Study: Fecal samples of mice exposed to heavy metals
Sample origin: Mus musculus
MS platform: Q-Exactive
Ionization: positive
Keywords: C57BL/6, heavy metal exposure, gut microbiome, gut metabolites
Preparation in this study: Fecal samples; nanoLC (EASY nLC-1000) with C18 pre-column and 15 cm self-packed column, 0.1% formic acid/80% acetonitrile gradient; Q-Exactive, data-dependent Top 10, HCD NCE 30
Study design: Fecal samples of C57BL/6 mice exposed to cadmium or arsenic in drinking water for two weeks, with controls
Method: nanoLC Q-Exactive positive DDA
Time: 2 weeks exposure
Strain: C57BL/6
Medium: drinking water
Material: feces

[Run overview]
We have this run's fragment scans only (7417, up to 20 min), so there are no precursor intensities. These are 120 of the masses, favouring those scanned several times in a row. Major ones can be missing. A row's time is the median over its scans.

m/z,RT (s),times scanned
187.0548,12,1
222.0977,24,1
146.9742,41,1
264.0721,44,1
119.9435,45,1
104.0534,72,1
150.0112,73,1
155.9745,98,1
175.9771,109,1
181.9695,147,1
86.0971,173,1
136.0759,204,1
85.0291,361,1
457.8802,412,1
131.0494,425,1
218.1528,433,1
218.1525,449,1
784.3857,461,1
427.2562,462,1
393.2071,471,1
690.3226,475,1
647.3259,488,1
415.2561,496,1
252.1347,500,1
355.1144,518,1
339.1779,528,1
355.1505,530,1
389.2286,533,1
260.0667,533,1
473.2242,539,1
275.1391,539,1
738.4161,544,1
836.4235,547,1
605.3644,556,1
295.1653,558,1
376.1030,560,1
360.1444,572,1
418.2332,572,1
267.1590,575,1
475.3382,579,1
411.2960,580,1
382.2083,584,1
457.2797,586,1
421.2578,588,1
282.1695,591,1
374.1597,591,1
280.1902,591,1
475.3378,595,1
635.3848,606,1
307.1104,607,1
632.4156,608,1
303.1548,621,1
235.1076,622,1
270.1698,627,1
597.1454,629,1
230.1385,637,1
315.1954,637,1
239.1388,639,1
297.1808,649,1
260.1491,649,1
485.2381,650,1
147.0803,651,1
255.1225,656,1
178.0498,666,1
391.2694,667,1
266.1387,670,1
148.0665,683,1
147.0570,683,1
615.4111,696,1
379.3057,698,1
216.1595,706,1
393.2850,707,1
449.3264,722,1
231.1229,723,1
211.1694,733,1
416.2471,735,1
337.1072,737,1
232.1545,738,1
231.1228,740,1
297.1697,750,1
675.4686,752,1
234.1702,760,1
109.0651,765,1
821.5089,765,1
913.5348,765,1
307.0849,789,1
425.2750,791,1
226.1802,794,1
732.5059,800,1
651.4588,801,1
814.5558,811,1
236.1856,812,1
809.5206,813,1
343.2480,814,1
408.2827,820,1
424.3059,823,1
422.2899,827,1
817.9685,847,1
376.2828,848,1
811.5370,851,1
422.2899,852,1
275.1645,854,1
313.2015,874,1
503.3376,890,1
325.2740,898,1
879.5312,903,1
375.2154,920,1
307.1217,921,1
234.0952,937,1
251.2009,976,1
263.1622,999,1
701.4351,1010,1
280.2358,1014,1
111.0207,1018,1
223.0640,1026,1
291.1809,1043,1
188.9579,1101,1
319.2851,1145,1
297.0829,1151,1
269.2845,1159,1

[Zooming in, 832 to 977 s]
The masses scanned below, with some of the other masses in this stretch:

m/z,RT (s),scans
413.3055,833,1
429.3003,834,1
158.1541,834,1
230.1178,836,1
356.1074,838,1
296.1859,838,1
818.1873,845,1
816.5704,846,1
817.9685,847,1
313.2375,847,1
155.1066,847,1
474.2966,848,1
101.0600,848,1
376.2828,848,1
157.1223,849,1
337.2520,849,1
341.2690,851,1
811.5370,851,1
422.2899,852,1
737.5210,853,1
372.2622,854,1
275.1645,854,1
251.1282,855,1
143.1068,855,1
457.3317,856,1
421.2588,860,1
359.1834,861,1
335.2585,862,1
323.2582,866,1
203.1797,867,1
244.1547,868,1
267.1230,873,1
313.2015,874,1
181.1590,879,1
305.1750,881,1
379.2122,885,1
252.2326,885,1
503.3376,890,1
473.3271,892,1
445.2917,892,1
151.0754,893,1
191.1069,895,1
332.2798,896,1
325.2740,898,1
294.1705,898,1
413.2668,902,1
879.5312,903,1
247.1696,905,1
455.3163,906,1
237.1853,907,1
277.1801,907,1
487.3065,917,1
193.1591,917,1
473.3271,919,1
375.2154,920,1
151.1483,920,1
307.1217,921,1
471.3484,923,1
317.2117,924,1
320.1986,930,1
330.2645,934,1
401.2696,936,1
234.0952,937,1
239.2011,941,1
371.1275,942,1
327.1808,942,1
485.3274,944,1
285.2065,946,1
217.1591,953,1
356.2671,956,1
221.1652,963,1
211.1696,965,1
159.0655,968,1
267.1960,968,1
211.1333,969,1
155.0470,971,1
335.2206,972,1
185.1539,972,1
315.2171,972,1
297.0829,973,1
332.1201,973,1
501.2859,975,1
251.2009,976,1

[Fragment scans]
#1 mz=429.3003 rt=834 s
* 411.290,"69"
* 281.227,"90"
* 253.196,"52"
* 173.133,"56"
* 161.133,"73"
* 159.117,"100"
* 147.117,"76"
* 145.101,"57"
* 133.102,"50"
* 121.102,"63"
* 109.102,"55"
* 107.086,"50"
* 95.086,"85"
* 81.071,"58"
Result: Level 3: related to the [M+H]+ ion of Hecogenin, CC1CCC2(OC1)OC1CC3C4CCC5CC(O)CCC5(C)C4CC(=O)C3(C)C1C2C, with -H2 (-2.0157 Da). 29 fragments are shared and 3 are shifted. So [M+H]+ of C27H40O4. The scaffold is a hypothesis.
Peak formulas, by exact mass:
81.071 C6H9+
95.086 C7H11+
107.086 C8H11+
109.102 C8H13+
121.102 C9H13+
133.102 C10H13+
145.101 C11H13+
147.117 C11H15+
159.117 C12H15+
161.133 C12H17+
173.133 C13H17+
281.227 C21H29+ (loss of C6H12O4)
411.290 C27H39O3+ (loss of H2O)

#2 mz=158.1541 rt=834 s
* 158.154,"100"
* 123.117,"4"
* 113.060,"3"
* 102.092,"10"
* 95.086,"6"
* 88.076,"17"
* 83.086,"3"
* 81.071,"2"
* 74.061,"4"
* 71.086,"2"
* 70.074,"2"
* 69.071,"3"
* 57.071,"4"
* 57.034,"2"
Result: Likely formula C9H19NO ([M+H]+, ion C9H20NO+).
Ranked candidates for C9H19NO [M+H]+:
Nonanamide, CCCCCCCCC(N)=O 0.31
none of these 0.69
Peak formulas, by exact mass:
57.034 C3H5O+ (loss of C6H15N)
57.071 C4H9+ (loss of C5H11NO)
69.071 C5H9+ (loss of C4H11NO)
71.086 C5H11+ (loss of C4H9NO)
74.061 C3H8NO+ (loss of C6H12)
81.071 C6H9+
83.086 C6H11+ (loss of C3H9NO)
88.076 C4H10NO+ (loss of C5H10)
95.086 C7H11+
102.092 C5H12NO+ (loss of C4H8)
123.117 C9H15+ (loss of H2O + NH3)
158.154 precursor

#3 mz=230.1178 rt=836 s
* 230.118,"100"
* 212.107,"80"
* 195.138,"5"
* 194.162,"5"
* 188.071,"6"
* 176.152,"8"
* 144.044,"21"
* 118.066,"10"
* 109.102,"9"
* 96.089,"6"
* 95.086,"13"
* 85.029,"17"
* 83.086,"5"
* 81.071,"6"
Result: Likely formula C14H15NO2 ([M+H]+, ion C14H16NO2+).
Peak formulas, by exact mass:
81.071 C6H9+ (loss of C8H7NO2)
83.086 C6H11+ (loss of C8H5NO2)
85.029 C4H5O2+ (loss of C10H11N)
95.086 C7H11+ (loss of C7H5NO2)
109.102 C8H13+ (loss of C6H3NO2)
118.066 C8H8N+ (loss of C6H8O2)
144.044 C9H6NO+ (loss of C5H10O)
188.071 C11H10NO2+ (loss of C3H6)
212.107 C14H14NO+ (loss of H2O)
230.118 precursor

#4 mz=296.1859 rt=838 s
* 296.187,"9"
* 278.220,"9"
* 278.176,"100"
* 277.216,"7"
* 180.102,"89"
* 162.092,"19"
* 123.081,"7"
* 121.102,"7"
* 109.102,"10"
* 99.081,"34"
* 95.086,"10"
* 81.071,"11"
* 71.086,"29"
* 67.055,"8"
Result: Likely formula C16H25NO4 ([M+H]+, ion C16H26NO4+).
Peak formulas, by exact mass:
67.055 C5H7+
71.086 C5H11+
81.071 C6H9+
95.086 C7H11+
99.081 C6H11O+ (loss of C10H15NO3)
109.102 C8H13+ (loss of C8H13NO4)
121.102 C9H13+ (loss of C7H13NO4)
123.081 C8H11O+ (loss of C8H15NO3)
162.092 C10H12NO+ (loss of C6H14O3)
180.102 C10H14NO2+ (loss of C6H12O2)
278.176 C16H24NO3+ (loss of H2O)
296.187 precursor

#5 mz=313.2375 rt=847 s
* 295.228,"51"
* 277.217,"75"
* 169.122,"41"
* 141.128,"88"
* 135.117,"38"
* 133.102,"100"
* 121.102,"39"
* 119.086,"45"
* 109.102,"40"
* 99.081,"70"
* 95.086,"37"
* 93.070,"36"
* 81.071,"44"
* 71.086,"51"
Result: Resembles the [M+H]+ spectrum of FA 18:3;O (m/z 295.2268); the precursor differs by +H2O. 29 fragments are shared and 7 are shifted. Ion formula C18H33O4+. The scaffold is a hypothesis.
Peak formulas, by exact mass:
71.086 C5H11+
81.071 C6H9+
93.070 C7H9+
95.086 C7H11+
99.081 C6H11O+
109.102 C8H13+
119.086 C9H11+
121.102 C9H13+ (loss of C9H20O4)
133.102 C10H13+
135.117 C10H15+ (loss of C8H18O4)
141.128 C9H17O+ (loss of C9H16O3)
169.122 C10H17O2+ (loss of C8H16O2)
277.217 C18H29O2+ (loss of 2 H2O)
295.228 C18H31O3+ (loss of H2O)

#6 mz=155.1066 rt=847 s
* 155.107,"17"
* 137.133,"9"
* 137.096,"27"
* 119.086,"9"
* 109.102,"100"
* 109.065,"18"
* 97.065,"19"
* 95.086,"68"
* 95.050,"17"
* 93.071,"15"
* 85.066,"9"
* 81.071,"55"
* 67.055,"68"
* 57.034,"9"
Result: Likely formula C9H14O2 ([M+H]+, ion C9H15O2+).
Ranked candidates for C9H14O2 [M+H]+:
5-pent-1-enyloxolan-2-one, CCCC=CC1CCC(=O)O1 0.21
none of these 0.79
Peak formulas, by exact mass:
57.034 C3H5O+ (loss of C6H10O)
67.055 C5H7+ (loss of C4H8O2)
81.071 C6H9+ (loss of C3H6O2)
85.066 C5H9O+ (loss of C4H6O)
93.071 C7H9+ (loss of C2H6O2)
95.050 C6H7O+ (loss of C3H8O)
95.086 C7H11+ (loss of C2H4O2)
97.065 C6H9O+ (loss of C3H6O)
109.065 C7H9O+ (loss of C2H6O)
109.102 C8H13+ (loss of CH2O2)
119.086 C9H11+ (loss of 2 H2O)
137.096 C9H13O+ (loss of H2O)
155.107 precursor

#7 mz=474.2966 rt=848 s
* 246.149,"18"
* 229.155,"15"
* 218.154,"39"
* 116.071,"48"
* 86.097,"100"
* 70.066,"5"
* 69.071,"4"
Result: The ion is C26H40N3O5+. Likely class: Carboxylic acids and derivatives.
Peak formulas, by exact mass:
70.066 C4H8N+
86.097 C5H12N+
116.071 C5H10NO2+
218.154 C14H20NO+
229.155 C11H21N2O3+
246.149 C15H20NO2+

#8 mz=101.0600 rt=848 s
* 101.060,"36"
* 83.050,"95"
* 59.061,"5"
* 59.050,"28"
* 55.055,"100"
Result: The ion is C5H9O2+.
Peak formulas, by exact mass:
55.055 C4H7+ (loss of CH2O2)
59.050 C3H7O+ (loss of C2H2O)
83.050 C5H7O+ (loss of H2O)
101.060 precursor

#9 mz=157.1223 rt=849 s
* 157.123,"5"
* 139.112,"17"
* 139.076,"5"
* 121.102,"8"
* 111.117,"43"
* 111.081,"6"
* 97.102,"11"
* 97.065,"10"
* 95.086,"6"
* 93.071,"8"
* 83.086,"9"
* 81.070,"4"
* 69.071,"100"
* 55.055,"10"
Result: Likely formula C9H16O2 ([M+H]+, ion C9H17O2+).
Ranked candidates for C9H16O2 [M+H]+:
Delta-nonalactone, CCCCC1CCCC(=O)O1 0.05
5-butan-2-yl-3-methyloxolan-2-one, CCC(C)C1CC(C)C(=O)O1 0.04
3-methyl-6-propyloxan-2-one, CCCC1CCC(C)C(=O)O1 0.04
7-ethyl-3-methyloxepan-2-one, CCC1CCCC(C)C(=O)O1 0.04
none of these 0.83
Peak formulas, by exact mass:
55.055 C4H7+ (loss of C5H10O2)
69.071 C5H9+ (loss of C4H8O2)
81.070 C6H9+ (loss of C3H8O2)
83.086 C6H11+ (loss of C3H6O2)
93.071 C7H9+
95.086 C7H11+ (loss of C2H6O2)
97.065 C6H9O+ (loss of C3H8O)
97.102 C7H13+ (loss of C2H4O2)
111.081 C7H11O+ (loss of C2H6O)
111.117 C8H15+ (loss of CH2O2)
121.102 C9H13+ (loss of 2 H2O)
139.112 C9H15O+ (loss of H2O)
157.123 precursor

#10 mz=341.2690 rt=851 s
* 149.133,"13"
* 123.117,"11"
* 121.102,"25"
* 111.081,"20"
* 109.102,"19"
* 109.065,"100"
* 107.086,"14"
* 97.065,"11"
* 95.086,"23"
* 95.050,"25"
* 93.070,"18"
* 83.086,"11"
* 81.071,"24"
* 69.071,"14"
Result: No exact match. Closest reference: methyl (2E,4E,8E)-7,13-dihydroxy-4,8,12-trimethyltetradeca-2,4,8-trienoate, COC(=O)C=CC(C)=CCC(O)C(C)=CCCC(C)C(C)O ([M+H]+ 311.2217), shifted by +30.0470 (+C2H6). (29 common, 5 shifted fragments) Likely C20H36O4, observed as [M+H]+. The scaffold is a hypothesis.
Peak formulas, by exact mass:
69.071 C5H9+
81.071 C6H9+
83.086 C6H11+
93.070 C7H9+
95.050 C6H7O+
95.086 C7H11+
97.065 C6H9O+
107.086 C8H11+
109.065 C7H9O+
109.102 C8H13+
111.081 C7H11O+
121.102 C9H13+
123.117 C9H15+
149.133 C11H17+ (loss of C9H20O4)

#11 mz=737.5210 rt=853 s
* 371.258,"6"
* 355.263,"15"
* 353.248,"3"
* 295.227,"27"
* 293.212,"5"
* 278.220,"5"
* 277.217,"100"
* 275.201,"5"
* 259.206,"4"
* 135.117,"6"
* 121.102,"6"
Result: Best ion formula, uncertain: C42H73O10+.
Peak formulas, by exact mass:
121.102 C9H13+
135.117 C10H15+
275.201 C18H27O2+
277.217 C18H29O2+
293.212 C18H29O3+
295.227 C18H31O3+
355.263 C24H35O2+
371.258 C24H35O3+

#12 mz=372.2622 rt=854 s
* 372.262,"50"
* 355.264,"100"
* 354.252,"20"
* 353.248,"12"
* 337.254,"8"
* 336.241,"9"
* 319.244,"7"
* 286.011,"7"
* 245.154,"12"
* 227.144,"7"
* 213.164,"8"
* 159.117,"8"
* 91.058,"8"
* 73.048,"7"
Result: Best ion formula, uncertain: C24H35O3+. What was isolated is the M+1 isotope of that ion.

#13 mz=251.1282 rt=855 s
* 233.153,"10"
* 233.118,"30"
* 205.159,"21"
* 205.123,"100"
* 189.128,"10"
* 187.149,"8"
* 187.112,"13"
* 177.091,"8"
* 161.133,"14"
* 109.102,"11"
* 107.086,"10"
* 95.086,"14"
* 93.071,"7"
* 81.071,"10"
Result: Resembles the [M+H]+ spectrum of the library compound (CC(C(=O)O)=C1CCC2(C)CCC(O)C(C)C2C1=O, m/z 267.1591); the precursor differs by -CH4. 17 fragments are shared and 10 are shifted. So [M+H]+ of C14H18O4. The formula is firmer than the structure.
Peak formulas, by exact mass:
81.071 C6H9+ (loss of C8H10O4)
93.071 C7H9+ (loss of C7H10O4)
95.086 C7H11+ (loss of C7H8O4)
107.086 C8H11+ (loss of C6H8O4)
109.102 C8H13+ (loss of C6H6O4)
161.133 C12H17+ (loss of C2H2O4)
187.112 C13H15O+ (loss of CH2O2 + H2O)
189.128 C13H17O+ (loss of CH2O3)
205.123 C13H17O2+ (loss of CH2O2)
233.118 C14H17O3+ (loss of H2O)

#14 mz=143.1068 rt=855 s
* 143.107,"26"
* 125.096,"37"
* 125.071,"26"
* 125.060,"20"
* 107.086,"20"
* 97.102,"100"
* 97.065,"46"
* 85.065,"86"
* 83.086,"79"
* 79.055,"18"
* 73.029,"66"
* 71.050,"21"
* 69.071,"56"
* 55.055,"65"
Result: Likely formula C8H14O2 ([M+H]+, ion C8H15O2+).
Peak formulas, by exact mass:
55.055 C4H7+ (loss of C4H8O2)
69.071 C5H9+ (loss of C3H6O2)
71.050 C4H7O+ (loss of C4H8O)
73.029 C3H5O2+ (loss of C5H10)
79.055 C6H7+
83.086 C6H11+ (loss of C2H4O2)
85.065 C5H9O+ (loss of C3H6O)
97.065 C6H9O+ (loss of C2H6O)
97.102 C7H13+ (loss of CH2O2)
107.086 C8H11+ (loss of 2 H2O)
125.096 C8H13O+ (loss of H2O)
143.107 precursor

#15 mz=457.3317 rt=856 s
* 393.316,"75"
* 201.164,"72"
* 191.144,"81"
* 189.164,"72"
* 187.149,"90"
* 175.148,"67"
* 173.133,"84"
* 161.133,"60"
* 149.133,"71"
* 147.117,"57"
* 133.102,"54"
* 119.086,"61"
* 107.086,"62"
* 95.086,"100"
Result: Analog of Platanic acid (CC(=O)C1CCC2(C(=O)O)CCC3(C)C(CCC4C5(C)CCC(O)C(C)(C)C5CCC43C)C12); mass difference -2.0157, -H2. 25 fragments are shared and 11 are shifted. Formula C29H44O4, [M+H]+. Probably two fewer hydrogens (one more ring or double bond); the site is not known. The formula is firmer than the structure.
Peak formulas, by exact mass:
95.086 C7H11+
107.086 C8H11+
119.086 C9H11+
133.102 C10H13+
147.117 C11H15+
149.133 C11H17+
161.133 C12H17+
173.133 C13H17+
175.148 C13H19+
187.149 C14H19+
189.164 C14H21+
191.144 C13H19O+
201.164 C15H21+
393.316 C28H41O+ (loss of CH2O2 + H2O)

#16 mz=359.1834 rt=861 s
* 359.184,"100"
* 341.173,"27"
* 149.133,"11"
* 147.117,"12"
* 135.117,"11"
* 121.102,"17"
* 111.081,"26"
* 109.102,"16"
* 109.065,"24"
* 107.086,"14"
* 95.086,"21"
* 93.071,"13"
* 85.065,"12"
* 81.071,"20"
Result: Likely formula C19H28O5 ([M+Na]+, ion C19H28NaO5+).
Peak formulas, by exact mass:
81.071 C6H9+
85.065 C5H9O+
93.071 C7H9+
95.086 C7H11+
107.086 C8H11+
109.065 C7H9O+
109.102 C8H13+
111.081 C7H11O+
121.102 C9H13+
135.117 C10H15+
147.117 C11H15+
149.133 C11H17+
341.173 C19H26NaO4+ (loss of H2O)
359.184 precursor

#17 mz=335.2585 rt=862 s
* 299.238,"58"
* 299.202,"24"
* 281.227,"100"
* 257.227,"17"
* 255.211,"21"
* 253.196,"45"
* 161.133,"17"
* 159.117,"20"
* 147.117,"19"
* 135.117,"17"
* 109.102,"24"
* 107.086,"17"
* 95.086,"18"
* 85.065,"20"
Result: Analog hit: aphidicolin | CC1(CO)C(O)CCC2(C)C1CCC1CC3CC12CCC3(O)CO | [M+H-H2O]+ | delta +14.0157 | +CH2. (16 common, 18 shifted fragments) Ion formula C21H35O3+. The scaffold is a hypothesis.
Peak formulas, by exact mass:
95.086 C7H11+
107.086 C8H11+
109.102 C8H13+
135.117 C10H15+
147.117 C11H15+ (loss of C10H20O3)
159.117 C12H15+ (loss of C9H20O3)
161.133 C12H17+ (loss of C9H18O3)
253.196 C19H25+
255.211 C19H27+
257.227 C19H29+ (loss of C2H6O3)
281.227 C21H29+ (loss of 3 H2O)
299.238 C21H31O+ (loss of 2 H2O)

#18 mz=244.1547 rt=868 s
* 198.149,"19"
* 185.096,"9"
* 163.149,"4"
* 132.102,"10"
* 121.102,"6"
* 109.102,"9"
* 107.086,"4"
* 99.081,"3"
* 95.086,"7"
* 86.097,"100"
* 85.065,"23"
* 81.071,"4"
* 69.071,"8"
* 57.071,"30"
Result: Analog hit: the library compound | CCCCC(=O)NC(CC(C)C)C(=O)O | [M+H]+ | delta +27.9949 | +CO. 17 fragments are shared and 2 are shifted. Ion C12H22NO4+, neutral C12H21NO4. The scaffold is a hypothesis.
Peak formulas, by exact mass:
57.071 C4H9+ (loss of C8H13NO4)
69.071 C5H9+ (loss of C7H13NO4)
81.071 C6H9+ (loss of C6H13NO4)
85.065 C5H9O+ (loss of C7H13NO3)
86.097 C5H12N+ (loss of C7H10O4)
95.086 C7H11+ (loss of C5H11NO4)
99.081 C6H11O+ (loss of C6H11NO3)
107.086 C8H11+ (loss of C4H11NO4)
109.102 C8H13+ (loss of C4H9NO4)
121.102 C9H13+ (loss of C3H9NO4)
132.102 C6H14NO2+ (loss of C6H8O2)
198.149 C11H20NO2+ (loss of CH2O2)

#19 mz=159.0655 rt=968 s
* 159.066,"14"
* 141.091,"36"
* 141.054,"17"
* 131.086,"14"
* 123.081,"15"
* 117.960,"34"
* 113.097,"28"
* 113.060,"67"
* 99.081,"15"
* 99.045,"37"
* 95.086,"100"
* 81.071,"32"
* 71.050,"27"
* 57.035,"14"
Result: The ion is C7H11O4+.
Peak formulas, by exact mass:
57.035 C3H5O+ (loss of C4H6O3)
71.050 C4H7O+ (loss of C3H4O3)
81.071 C6H9+ (loss of CH2O4)
99.045 C5H7O2+ (loss of C2H4O2)
113.060 C6H9O2+ (loss of CH2O2)
141.054 C7H9O3+ (loss of H2O)
159.066 precursor

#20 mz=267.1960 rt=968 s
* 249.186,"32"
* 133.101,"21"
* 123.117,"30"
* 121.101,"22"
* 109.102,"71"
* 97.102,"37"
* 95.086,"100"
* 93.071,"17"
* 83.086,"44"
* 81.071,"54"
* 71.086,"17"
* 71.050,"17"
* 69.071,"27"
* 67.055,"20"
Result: A weak lead: FA 16:2;O2, C16H28O4, [M+H-H2O]+.
Peak formulas, by exact mass:
67.055 C5H7+
69.071 C5H9+ (loss of C11H18O3)
71.050 C4H7O+ (loss of C12H20O2)
71.086 C5H11+ (loss of C11H16O3)
81.071 C6H9+ (loss of C10H18O3)
83.086 C6H11+ (loss of C10H16O3)
93.071 C7H9+ (loss of C9H18O3)
95.086 C7H11+ (loss of C9H16O3)
97.102 C7H13+ (loss of C9H14O3)
109.102 C8H13+ (loss of C8H14O3)
121.101 C9H13+ (loss of C7H14O3)
123.117 C9H15+ (loss of C7H12O3)
133.101 C10H13+ (loss of C6H14O3)
249.186 C16H25O2+ (loss of H2O)

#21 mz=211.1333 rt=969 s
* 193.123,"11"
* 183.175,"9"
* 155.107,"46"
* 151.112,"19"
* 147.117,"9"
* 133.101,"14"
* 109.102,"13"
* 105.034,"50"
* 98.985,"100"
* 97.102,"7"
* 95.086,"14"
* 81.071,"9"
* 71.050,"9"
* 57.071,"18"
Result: Likely formula C12H18O3 ([M+H]+, ion C12H19O3+).
Ranked candidates for C12H18O3 [M+H]+:
Jasmonic acid, CCC=CCC1C(=O)CCC1CC(=O)O 0.17
2-(3-hydroxy-1-adamantyl)acetic acid, O=C(O)CC12CC3CC(CC(O)(C3)C1)C2 0.05
none of these 0.78
Peak formulas, by exact mass:
57.071 C4H9+ (loss of C8H10O3)
71.050 C4H7O+ (loss of C8H12O2)
81.071 C6H9+ (loss of C6H10O3)
95.086 C7H11+ (loss of C5H8O3)
97.102 C7H13+ (loss of C5H6O3)
105.034 C7H5O+
109.102 C8H13+ (loss of C4H6O3)
133.101 C10H13+ (loss of C2H6O3)
147.117 C11H15+ (loss of CH2O2 + H2O)
151.112 C10H15O+ (loss of C2H4O2)
155.107 C9H15O2+ (loss of C3H4O)
193.123 C12H17O2+ (loss of H2O)

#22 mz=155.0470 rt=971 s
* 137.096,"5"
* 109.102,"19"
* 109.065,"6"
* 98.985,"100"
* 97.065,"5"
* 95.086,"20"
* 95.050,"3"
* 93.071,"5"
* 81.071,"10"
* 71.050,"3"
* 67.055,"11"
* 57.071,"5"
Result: Mass differences fit C4H8 to 98.985. Fragments with one fitting formula: 67.055 C5H7+, 57.071 C4H9+. Formula candidates: C4H12O4P+, score 0.40.

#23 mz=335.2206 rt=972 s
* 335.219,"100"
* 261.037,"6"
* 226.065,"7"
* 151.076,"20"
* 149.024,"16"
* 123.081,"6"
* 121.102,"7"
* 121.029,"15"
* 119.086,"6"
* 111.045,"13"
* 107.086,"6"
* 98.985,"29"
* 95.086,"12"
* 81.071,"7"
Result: Fragments with one fitting formula: 121.102 C9H13+, 119.086 C9H11+, 111.045 C6H7O2+, 107.086 C8H11+, 95.086 C7H11+, 81.071 C6H9+.

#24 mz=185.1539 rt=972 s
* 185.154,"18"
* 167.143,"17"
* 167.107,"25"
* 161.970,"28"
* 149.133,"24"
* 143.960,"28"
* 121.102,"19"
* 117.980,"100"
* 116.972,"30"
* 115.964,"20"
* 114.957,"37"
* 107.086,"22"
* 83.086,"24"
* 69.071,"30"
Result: Likely formula C11H20O2 ([M+H]+, ion C11H21O2+). Much of the strong signal is not assigned to this ion.

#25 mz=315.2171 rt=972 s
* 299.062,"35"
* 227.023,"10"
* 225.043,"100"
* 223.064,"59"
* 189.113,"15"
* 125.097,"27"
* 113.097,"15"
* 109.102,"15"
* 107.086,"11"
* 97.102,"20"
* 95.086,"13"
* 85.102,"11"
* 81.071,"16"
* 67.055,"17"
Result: Probably not a sample metabolite as such: magnesium adduct ion, MgC16H34NOCl+.

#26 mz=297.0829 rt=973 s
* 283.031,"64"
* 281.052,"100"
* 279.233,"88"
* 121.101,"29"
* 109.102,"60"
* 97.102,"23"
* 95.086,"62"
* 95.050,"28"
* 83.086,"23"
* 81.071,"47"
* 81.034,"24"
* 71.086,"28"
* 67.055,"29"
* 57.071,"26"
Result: Reads as metal adduct ion. This scan alone may not settle the call.

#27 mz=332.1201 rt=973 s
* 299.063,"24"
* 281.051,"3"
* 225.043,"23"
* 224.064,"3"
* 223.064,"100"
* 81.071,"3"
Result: Reads as siloxane background ion.

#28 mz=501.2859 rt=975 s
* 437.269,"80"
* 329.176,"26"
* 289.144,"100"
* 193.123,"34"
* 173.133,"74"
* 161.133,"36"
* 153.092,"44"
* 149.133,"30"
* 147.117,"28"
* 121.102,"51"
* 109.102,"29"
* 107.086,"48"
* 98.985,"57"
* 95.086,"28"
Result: Formula candidates: C29H41O7+, score 0.62. Assuming C29H41O7+: peaks explained: 437.269 C28H37O4+, 329.176 C20H25O4+, 289.144 C17H21O4+, 193.123 C12H17O2+, 173.133 C13H17+, 161.133 C12H17+, 153.092 C9H13O2+, 149.133 C11H17+, 147.117 C11H15+, 121.102 C9H13+, 109.102 C8H13+, 107.086 C8H11+, 95.086 C7H11+.

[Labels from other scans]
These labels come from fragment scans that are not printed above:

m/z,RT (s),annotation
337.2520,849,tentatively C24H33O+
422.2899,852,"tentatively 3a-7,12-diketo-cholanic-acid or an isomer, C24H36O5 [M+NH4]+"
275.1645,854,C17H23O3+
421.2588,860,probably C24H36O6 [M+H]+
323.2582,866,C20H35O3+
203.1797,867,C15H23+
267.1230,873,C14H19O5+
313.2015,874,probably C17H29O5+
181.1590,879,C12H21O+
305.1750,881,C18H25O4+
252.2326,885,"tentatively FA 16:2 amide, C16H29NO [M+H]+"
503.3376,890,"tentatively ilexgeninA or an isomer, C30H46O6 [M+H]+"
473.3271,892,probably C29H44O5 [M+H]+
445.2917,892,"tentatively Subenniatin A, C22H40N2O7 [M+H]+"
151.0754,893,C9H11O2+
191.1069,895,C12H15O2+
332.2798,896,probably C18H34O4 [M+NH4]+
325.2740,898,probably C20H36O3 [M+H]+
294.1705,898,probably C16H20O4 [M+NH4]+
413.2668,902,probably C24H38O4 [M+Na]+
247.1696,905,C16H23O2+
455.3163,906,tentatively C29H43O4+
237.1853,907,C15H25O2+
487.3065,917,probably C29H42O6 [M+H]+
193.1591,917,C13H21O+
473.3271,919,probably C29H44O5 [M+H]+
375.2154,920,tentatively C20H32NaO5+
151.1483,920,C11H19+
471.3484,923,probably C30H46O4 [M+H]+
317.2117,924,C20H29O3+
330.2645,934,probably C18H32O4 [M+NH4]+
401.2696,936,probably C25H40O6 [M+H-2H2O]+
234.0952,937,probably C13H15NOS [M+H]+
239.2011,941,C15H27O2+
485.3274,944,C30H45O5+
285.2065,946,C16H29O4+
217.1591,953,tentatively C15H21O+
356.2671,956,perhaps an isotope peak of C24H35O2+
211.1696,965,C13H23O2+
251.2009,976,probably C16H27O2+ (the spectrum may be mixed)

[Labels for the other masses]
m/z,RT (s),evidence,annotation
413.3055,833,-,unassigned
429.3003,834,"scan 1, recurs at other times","probably C27H40O4 [M+H]+ (perhaps background, or a peak's tail)"
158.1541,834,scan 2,probably C9H19NO [M+H]+
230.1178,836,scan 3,probably C14H15NO2 [M+H]+
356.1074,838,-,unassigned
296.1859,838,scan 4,probably C16H25NO4 [M+H]+
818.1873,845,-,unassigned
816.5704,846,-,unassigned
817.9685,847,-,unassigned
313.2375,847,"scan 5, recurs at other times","C18H33O4+ (perhaps background, or a peak's tail)"
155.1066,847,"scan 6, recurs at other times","probably C9H14O2 [M+H]+ (perhaps background, or a peak's tail)"
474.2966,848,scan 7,C26H40N3O5+
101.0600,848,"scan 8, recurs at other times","C5H9O2+ (perhaps background, or a peak's tail)"
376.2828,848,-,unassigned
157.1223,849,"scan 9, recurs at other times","probably C9H16O2 [M+H]+ (perhaps background, or a peak's tail)"
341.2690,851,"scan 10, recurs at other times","probably C20H36O4 [M+H]+ (perhaps background, or a peak's tail)"
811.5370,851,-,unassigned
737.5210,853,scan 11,tentatively C42H73O10+
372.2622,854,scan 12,perhaps an isotope peak of C24H35O3+
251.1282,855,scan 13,probably C14H18O4 [M+H]+
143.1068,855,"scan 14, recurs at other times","probably C8H14O2 [M+H]+ (perhaps background, or a peak's tail)"
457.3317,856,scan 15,probably C29H44O4 [M+H]+
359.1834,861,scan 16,probably C19H28O5 [M+Na]+
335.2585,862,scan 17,C21H35O3+
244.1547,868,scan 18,probably C12H21NO4 [M+H]+
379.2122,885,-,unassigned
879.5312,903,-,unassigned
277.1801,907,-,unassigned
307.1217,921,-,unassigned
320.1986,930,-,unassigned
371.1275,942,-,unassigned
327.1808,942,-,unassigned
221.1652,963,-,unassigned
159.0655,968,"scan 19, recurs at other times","C7H11O4+ (perhaps background, or a peak's tail)"
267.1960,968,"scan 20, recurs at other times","tentatively FA 16:2;O2, C16H28O4 [M+H-H2O]+ (perhaps background, or a peak's tail)"
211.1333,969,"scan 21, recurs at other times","probably C12H18O3 [M+H]+ (perhaps background, or a peak's tail)"
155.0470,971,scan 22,unassigned
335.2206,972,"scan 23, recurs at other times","unassigned (perhaps background, or a peak's tail)"
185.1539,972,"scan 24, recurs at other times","probably C11H20O2 [M+H]+ (the spectrum may be mixed) (perhaps background, or a peak's tail)"
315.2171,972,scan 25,probably a magnesium adduct ion
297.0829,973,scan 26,probably a metal adduct ion
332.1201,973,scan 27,probably a siloxane background ion
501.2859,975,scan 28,unassigned